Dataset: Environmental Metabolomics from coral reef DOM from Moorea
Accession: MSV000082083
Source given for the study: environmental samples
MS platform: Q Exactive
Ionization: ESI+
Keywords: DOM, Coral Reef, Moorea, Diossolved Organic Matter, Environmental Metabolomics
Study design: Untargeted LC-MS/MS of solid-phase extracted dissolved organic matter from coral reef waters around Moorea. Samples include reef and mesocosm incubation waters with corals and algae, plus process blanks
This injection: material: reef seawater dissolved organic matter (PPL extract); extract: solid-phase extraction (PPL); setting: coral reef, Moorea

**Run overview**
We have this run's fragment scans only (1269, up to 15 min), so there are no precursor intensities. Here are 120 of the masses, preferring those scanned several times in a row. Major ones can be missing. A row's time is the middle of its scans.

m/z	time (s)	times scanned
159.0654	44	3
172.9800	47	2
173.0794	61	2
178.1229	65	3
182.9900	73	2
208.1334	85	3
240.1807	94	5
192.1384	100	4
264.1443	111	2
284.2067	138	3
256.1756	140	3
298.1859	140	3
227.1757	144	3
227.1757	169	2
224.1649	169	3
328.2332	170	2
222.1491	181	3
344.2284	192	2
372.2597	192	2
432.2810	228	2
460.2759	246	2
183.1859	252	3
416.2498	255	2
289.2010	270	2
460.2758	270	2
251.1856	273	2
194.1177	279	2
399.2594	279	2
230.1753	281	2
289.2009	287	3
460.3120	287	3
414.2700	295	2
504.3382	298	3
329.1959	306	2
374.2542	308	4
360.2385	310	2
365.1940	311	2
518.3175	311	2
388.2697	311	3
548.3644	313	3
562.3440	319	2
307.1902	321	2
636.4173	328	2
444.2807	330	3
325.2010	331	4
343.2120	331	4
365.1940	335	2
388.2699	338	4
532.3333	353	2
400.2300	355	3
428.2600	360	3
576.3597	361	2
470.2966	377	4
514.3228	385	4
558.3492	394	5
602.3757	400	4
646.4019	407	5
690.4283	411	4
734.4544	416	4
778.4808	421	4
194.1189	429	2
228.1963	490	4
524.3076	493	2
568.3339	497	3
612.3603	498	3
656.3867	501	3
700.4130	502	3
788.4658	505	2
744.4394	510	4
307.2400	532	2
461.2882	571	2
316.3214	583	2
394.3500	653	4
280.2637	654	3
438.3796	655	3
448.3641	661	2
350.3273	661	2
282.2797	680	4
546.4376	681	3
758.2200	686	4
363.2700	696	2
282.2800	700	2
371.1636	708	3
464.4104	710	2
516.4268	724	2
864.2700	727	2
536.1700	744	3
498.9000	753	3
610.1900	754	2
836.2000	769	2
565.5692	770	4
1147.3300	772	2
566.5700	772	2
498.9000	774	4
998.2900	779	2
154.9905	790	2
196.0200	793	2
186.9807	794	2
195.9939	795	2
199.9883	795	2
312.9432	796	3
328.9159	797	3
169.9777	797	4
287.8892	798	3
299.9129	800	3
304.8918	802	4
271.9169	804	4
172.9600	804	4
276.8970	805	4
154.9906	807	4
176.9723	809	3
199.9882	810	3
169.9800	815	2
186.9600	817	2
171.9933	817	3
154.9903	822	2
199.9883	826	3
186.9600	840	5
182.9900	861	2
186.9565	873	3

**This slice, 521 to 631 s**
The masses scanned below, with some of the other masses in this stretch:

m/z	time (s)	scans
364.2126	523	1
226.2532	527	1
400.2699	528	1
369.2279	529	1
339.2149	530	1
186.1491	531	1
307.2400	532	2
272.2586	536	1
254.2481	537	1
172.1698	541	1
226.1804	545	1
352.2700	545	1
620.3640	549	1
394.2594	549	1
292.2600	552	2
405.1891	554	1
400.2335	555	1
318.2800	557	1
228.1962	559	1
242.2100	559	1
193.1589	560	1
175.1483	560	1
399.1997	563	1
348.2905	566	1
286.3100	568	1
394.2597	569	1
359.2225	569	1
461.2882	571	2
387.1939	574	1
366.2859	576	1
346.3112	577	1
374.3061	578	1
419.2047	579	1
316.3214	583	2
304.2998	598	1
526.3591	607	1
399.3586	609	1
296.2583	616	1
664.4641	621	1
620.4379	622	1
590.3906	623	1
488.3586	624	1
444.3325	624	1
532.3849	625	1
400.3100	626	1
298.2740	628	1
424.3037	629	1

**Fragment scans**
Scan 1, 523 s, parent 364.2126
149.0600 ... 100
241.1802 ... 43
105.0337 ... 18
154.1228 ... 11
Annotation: Ion formula C20H30NO5+; adduct and structure open.
Annotated peaks:
- 105.0337 C7H5O+
- 149.0600 C9H9O2+
- 154.1228 C9H16NO+
- 241.1802 C14H25O3+ (loss of C6H5NO2)

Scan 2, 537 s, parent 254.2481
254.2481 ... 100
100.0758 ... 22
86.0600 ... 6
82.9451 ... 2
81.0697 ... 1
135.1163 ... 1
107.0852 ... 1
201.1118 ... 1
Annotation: Ion formula C16H32NO+; adduct and structure open.
Annotated peaks:
- 81.0697 C6H9+ (loss of C10H23NO)
- 86.0600 C4H8NO+ (loss of C12H24)
- 100.0758 C5H10NO+ (loss of C11H22)
- 107.0852 C8H11+
- 135.1163 C10H15+
- 254.2481 C16H32NO+ precursor

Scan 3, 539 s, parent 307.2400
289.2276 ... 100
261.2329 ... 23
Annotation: Ion formula C18H31N2O2+; adduct and structure open.
Annotated peaks:
- 261.2329 C17H29N2+ (loss of CH2O2)
- 289.2276 C18H29N2O+ (loss of H2O)

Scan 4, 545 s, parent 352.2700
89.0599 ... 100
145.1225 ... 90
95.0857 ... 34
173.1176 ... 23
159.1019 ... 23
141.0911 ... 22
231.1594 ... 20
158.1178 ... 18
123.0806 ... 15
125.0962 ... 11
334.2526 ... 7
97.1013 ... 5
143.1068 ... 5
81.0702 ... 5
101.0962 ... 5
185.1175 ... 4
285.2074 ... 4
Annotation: Ion C17H38NO6+, likely [M+NH4]+ of C17H34O6; structure open.
Annotated peaks:
- 81.0702 C6H9+
- 89.0599 C4H9O2+
- 95.0857 C7H11+
- 97.1013 C7H13+
- 101.0962 C6H13O+
- 123.0806 C8H11O+
- 125.0962 C8H13O+
- 141.0911 C8H13O2+
- 143.1068 C8H15O2+
- 145.1225 C8H17O2+
- 158.1178 C8H16NO2+
- 159.1019 C8H15O3+
- 173.1176 C9H17O3+
- 185.1175 C10H17O3+
- 285.2074 C16H29O4+

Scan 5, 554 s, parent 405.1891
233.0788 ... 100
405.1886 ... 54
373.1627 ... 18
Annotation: Ion formula C20H30NaO7+; adduct and structure open.
Annotated peaks:
- 233.0788 C11H14NaO4+ (loss of C9H16O3)
- 373.1627 C19H26NaO6+ (loss of CH4O)
- 405.1886 C20H30NaO7+ precursor

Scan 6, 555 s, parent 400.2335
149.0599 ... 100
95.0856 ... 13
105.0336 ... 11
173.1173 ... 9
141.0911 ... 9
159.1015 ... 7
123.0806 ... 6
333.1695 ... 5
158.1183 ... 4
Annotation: Ion C20H34NO7+, likely [M+NH4]+ of C20H30O7; structure open.
Annotated peaks:
- 95.0856 C7H11+
- 105.0336 C7H5O+
- 123.0806 C8H11O+
- 141.0911 C8H13O2+
- 149.0599 C9H9O2+
- 158.1183 C8H16NO2+
- 159.1015 C8H15O3+
- 173.1173 C9H17O3+
- 333.1695 C19H25O5+

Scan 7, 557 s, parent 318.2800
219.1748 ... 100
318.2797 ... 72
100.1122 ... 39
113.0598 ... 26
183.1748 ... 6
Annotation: Ion formula C21H36NO+; adduct and structure open.
Annotated peaks:
- 100.1122 C6H14N+
- 183.1748 C12H23O+ (loss of C9H13N)
- 219.1748 C15H23O+ (loss of C6H13N)
- 318.2797 C21H36NO+ precursor

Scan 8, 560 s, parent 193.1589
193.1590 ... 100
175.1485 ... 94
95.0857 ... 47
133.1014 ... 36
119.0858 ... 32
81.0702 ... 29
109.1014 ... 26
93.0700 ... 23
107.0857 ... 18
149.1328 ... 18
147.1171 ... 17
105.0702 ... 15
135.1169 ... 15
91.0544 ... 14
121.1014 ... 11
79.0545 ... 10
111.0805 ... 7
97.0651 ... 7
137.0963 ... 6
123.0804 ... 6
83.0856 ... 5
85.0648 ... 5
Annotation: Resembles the [M+H-H2O]+ spectrum of FA 14:1 (m/z 209.1900); the precursor differs by -CH4. 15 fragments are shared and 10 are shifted. That gives C13H21O+. Treat the relationship as a lead only.
Annotated peaks:
- 79.0545 C6H7+ (loss of C7H14O)
- 81.0702 C6H9+ (loss of C7H12O)
- 83.0856 C6H11+ (loss of C7H10O)
- 85.0648 C5H9O+ (loss of C8H12)
- 91.0544 C7H7+ (loss of C6H14O)
- 93.0700 C7H9+ (loss of C6H12O)
- 95.0857 C7H11+ (loss of C6H10O)
- 97.0651 C6H9O+ (loss of C7H12)
- 105.0702 C8H9+ (loss of C5H12O)
- 107.0857 C8H11+ (loss of C5H10O)
- 109.1014 C8H13+ (loss of C5H8O)
- 111.0805 C7H11O+ (loss of C6H10)
- 119.0858 C9H11+ (loss of C4H10O)
- 121.1014 C9H13+ (loss of C4H8O)
- 123.0804 C8H11O+ (loss of C5H10)
- 133.1014 C10H13+ (loss of C3H8O)
- 135.1169 C10H15+ (loss of C3H6O)
- 137.0963 C9H13O+ (loss of C4H8)
- 147.1171 C11H15+ (loss of C2H6O)
- 149.1328 C11H17+ (loss of C2H4O)
- 175.1485 C13H19+ (loss of H2O)
- 193.1590 C13H21O+ precursor

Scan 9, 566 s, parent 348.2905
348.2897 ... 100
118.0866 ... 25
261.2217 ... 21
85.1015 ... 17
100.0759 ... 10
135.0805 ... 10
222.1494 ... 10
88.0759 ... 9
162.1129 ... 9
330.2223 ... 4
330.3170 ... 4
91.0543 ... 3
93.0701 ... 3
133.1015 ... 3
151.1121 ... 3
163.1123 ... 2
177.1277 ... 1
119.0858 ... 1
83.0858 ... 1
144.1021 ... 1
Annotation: Ion formula C22H38NO2+; adduct and structure open. Class: Benzene and substituted derivatives.
Annotated peaks:
- 83.0858 C6H11+
- 85.1015 C6H13+
- 88.0759 C4H10NO+
- 91.0543 C7H7+
- 93.0701 C7H9+
- 100.0759 C5H10NO+
- 118.0866 C5H12NO2+
- 119.0858 C9H11+
- 133.1015 C10H13+
- 135.0805 C9H11O+
- 144.1021 C7H14NO2+
- 151.1121 C10H15O+ (loss of C12H23NO)
- 163.1123 C11H15O+ (loss of C11H23NO)
- 177.1277 C12H17O+ (loss of C10H21NO)
- 222.1494 C13H20NO2+ (loss of C9H18)
- 261.2217 C18H29O+ (loss of C4H9NO)
- 348.2897 C22H38NO2+ precursor

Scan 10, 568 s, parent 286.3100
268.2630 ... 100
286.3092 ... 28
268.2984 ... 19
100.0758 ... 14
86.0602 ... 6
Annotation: By mass alone: 86.0602 C4H8NO+. No formula scored well. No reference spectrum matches.

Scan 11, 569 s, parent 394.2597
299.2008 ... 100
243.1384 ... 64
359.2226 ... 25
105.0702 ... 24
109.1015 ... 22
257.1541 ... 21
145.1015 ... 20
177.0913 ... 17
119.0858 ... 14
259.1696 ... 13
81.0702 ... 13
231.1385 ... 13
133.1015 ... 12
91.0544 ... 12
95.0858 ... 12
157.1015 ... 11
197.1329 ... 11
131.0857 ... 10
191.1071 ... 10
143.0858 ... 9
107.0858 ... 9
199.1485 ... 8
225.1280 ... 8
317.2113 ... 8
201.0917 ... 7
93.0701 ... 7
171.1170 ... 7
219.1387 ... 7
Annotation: Ion C22H36NO5+, likely [M+NH4]+ of C22H32O5; structure open.
Annotated peaks:
- 81.0702 C6H9+
- 91.0544 C7H7+
- 93.0701 C7H9+
- 95.0858 C7H11+
- 105.0702 C8H9+
- 107.0858 C8H11+
- 109.1015 C8H13+
- 119.0858 C9H11+
- 131.0857 C10H11+
- 133.1015 C10H13+
- 143.0858 C11H11+
- 145.1015 C11H13+
- 157.1015 C12H13+
- 171.1170 C13H15+
- 177.0913 C11H13O2+
- 191.1071 C12H15O2+
- 197.1329 C15H17+
- 199.1485 C15H19+ (loss of C7H17NO5)
- 201.0917 C13H13O2+
- 219.1387 C14H19O2+ (loss of C8H17NO3)
- 231.1385 C15H19O2+ (loss of C7H17NO3)
- 259.1696 C17H23O2+ (loss of C5H13NO3)
- 299.2008 C20H27O2+
- 317.2113 C20H29O3+ (loss of C2H7NO2)
- 359.2226 C22H31O4+ (loss of H2O + NH3)

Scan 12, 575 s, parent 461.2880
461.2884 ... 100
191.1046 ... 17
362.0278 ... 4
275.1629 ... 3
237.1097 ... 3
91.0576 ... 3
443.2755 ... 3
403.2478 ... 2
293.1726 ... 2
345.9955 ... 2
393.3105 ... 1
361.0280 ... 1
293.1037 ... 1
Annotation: Ion formula probably C25H42NaO6+.
Annotated peaks:
- 191.1046 C10H16NaO2+
- 237.1097 C11H18NaO4+
- 275.1629 C15H24NaO3+ (loss of C10H18O3)
- 293.1726 C15H26NaO4+ (loss of C10H16O2)
- 461.2884 C25H42NaO6+ precursor

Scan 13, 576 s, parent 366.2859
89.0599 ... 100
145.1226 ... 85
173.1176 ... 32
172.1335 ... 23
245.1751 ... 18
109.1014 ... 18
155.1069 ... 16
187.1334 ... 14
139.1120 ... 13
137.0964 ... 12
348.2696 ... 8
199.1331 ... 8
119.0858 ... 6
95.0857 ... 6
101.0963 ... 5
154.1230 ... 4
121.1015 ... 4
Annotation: Ion formula C18H40NO6+; adduct and structure open.
Annotated peaks:
- 89.0599 C4H9O2+
- 95.0857 C7H11+
- 101.0963 C6H13O+
- 109.1014 C8H13+
- 119.0858 C9H11+
- 121.1015 C9H13+
- 137.0964 C9H13O+
- 139.1120 C9H15O+
- 145.1226 C8H17O2+
- 154.1230 C9H16NO+
- 155.1069 C9H15O2+
- 172.1335 C9H18NO2+
- 173.1176 C9H17O3+
- 187.1334 C10H19O3+
- 199.1331 C11H19O3+

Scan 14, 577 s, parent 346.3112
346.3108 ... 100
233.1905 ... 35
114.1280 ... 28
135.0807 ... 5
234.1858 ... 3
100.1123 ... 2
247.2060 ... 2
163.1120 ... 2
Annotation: Ion C23H40NO+, likely [M+H]+ of C23H39NO; structure open.
Annotated peaks:
- 100.1123 C6H14N+
- 114.1280 C7H16N+
- 135.0807 C9H11O+
- 163.1120 C11H15O+ (loss of C12H25N)
- 233.1905 C16H25O+ (loss of C7H15N)
- 234.1858 C15H24NO+ (loss of C8H16)
- 247.2060 C17H27O+ (loss of C6H13N)
- 346.3108 C23H40NO+ precursor

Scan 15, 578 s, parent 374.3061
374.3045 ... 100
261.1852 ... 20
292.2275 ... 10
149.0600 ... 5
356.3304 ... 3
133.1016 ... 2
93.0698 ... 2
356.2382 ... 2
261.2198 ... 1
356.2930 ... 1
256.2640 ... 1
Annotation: Ion formula C24H40NO2+; adduct and structure open.
Annotated peaks:
- 93.0698 C7H9+
- 133.1016 C10H13+
- 149.0600 C9H9O2+
- 256.2640 C16H34NO+ (loss of C8H6O)
- 261.1852 C17H25O2+ (loss of C7H15N)
- 292.2275 C18H30NO2+ (loss of C6H10)
- 374.3045 C24H40NO2+ precursor

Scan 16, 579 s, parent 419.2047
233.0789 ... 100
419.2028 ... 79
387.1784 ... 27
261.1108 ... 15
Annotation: Ion C21H32NaO7+, likely [M+Na]+ of C21H32O7; structure open.
Annotated peaks:
- 233.0789 C11H14NaO4+ (loss of C10H18O3)
- 261.1108 C13H18NaO4+ (loss of C8H14O3)
- 387.1784 C20H28NaO6+ (loss of CH4O)
- 419.2028 C21H32NaO7+ precursor

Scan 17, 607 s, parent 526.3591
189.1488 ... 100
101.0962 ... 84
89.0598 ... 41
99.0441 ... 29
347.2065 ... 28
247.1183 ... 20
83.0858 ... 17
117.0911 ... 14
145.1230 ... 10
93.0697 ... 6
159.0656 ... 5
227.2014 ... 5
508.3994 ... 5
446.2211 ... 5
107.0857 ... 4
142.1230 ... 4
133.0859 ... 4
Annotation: Ion C25H52NO10+, likely [M+NH4]+ of C25H48O10; structure open.
Structure candidates for C25H48O10 [M+NH4]+, most likely first:
- bis[2-[2-(2-butoxyethoxy)ethoxy]ethyl] pentanedioate, CCCCOCCOCCOCCOC(=O)CCCC(=O)OCCOCCOCCOCCCC 18%
- other 82%
Annotated peaks:
- 83.0858 C6H11+
- 89.0598 C4H9O2+
- 93.0697 C7H9+
- 99.0441 C5H7O2+
- 101.0962 C6H13O+
- 107.0857 C8H11+
- 117.0911 C6H13O2+
- 133.0859 C6H13O3+
- 145.1230 C8H17O2+
- 159.0656 C7H11O4+
- 189.1488 C10H21O3+
- 227.2014 C14H27O2+
- 247.1183 C11H19O6+

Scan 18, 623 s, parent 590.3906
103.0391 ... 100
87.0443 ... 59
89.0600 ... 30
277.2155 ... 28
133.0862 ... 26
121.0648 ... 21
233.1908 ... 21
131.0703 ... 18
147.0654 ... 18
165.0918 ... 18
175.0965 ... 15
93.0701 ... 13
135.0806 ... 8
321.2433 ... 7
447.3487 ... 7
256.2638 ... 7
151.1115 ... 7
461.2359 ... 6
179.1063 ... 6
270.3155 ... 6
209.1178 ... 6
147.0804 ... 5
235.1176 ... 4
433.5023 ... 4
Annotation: Ion C30H56NO10+, likely [M+NH4]+ of C30H52O10; structure open. Class: Benzene and substituted derivatives.
Structure candidates for C30H52O10 [M+NH4]+, most likely first:
- CC(C)(C)CC(C)(C)c1ccc(OCCOCCOCCOCCOCCOCCOCCOCC(=O)O)cc1 (in silico) 18%
- CCCCCCCCc1ccc(OCCOCCOCCOCCOCCOCCOCCOCC(=O)O)cc1 7%
- other 75%
Annotated peaks:
- 87.0443 C4H7O2+
- 89.0600 C4H9O2+
- 93.0701 C7H9+
- 103.0391 C4H7O3+
- 121.0648 C8H9O+
- 131.0703 C6H11O3+
- 133.0862 C6H13O3+
- 135.0806 C9H11O+
- 147.0654 C6H11O4+
- 147.0804 C10H11O+
- 151.1115 C10H15O+
- 165.0918 C10H13O2+
- 175.0965 C8H15O4+
- 179.1063 C11H15O2+
- 209.1178 C12H17O3+
- 233.1908 C16H25O+
- 235.1176 C10H19O6+
- 256.2638 C16H34NO+
- 270.3155 C18H40N+
- 277.2155 C18H29O2+
- 321.2433 C20H33O3+
- 447.3487 C28H47O4+

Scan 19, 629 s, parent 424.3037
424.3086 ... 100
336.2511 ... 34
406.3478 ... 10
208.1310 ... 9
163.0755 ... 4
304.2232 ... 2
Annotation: Ion formula C22H43NNaO5+; adduct and structure open.
Annotated peaks:
- 163.0755 C10H11O2+
- 208.1310 C10H19NNaO2+
- 336.2511 C18H35NNaO3+ (loss of C4H8O2)
- 424.3086 C22H43NNaO5+ precursor

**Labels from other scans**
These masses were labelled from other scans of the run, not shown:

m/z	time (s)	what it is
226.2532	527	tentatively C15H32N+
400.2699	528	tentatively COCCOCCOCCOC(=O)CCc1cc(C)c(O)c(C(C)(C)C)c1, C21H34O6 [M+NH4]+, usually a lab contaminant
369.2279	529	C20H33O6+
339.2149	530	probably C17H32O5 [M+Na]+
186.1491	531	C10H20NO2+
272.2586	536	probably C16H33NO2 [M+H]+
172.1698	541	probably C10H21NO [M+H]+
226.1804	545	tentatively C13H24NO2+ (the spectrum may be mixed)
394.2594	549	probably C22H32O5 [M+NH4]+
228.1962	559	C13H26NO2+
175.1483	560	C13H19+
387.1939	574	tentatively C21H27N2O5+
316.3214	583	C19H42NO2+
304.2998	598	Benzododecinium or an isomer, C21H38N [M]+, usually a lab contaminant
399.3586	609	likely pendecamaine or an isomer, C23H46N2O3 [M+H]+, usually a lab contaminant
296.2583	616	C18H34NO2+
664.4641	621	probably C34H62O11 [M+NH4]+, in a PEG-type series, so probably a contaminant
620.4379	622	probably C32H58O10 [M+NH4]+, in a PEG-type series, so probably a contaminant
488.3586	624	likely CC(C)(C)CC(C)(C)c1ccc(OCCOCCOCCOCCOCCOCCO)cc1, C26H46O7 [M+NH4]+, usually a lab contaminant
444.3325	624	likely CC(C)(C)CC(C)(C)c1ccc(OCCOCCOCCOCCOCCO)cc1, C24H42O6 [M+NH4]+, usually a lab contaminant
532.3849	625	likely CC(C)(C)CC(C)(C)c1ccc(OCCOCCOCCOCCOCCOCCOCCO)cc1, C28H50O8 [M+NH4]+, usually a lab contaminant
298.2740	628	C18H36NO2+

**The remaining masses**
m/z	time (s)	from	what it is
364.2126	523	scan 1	C20H30NO5+
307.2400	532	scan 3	C18H31N2O2+
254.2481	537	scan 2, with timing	probably [M+H-H2O]+ of the molecule that gives 272.2586 (C16H33NO2)
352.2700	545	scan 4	probably C17H34O6 [M+NH4]+
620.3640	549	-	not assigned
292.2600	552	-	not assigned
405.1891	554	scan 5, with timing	probably [M+Na]+ of the molecule that gives 400.2335 (C20H30O7)
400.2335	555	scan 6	probably C20H30O7 [M+NH4]+
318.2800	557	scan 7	C21H36NO+
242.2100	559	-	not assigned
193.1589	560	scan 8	C13H21O+
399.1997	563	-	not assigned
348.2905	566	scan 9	C22H38NO2+
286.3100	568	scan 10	not assigned
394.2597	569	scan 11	probably C22H32O5 [M+NH4]+
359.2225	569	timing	probably [M+H-H2O]+ of the molecule that gives 394.2597 (C22H32O5)
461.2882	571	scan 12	tentatively C25H42NaO6+
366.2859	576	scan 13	C18H40NO6+
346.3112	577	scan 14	probably C23H39NO [M+H]+
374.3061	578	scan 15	C24H40NO2+
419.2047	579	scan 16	probably C21H32O7 [M+Na]+
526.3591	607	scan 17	probably C25H48O10 [M+NH4]+
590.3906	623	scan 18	probably C30H52O10 [M+NH4]+
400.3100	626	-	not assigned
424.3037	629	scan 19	C22H43NNaO5+

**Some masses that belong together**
- At 536 s, 2 masses probably come from one molecule, C16H33NO2: 272.2586 [M+H]+ and 254.2481 [M+H-H2O]+.
- At 555 s, 2 masses probably come from one molecule, C20H30O7: 400.2335 [M+NH4]+ and 405.1891 [M+Na]+.
- At 569 s, 2 masses probably come from one molecule, C22H32O5: 394.2597 [M+NH4]+ and 359.2225 [M+H-H2O]+.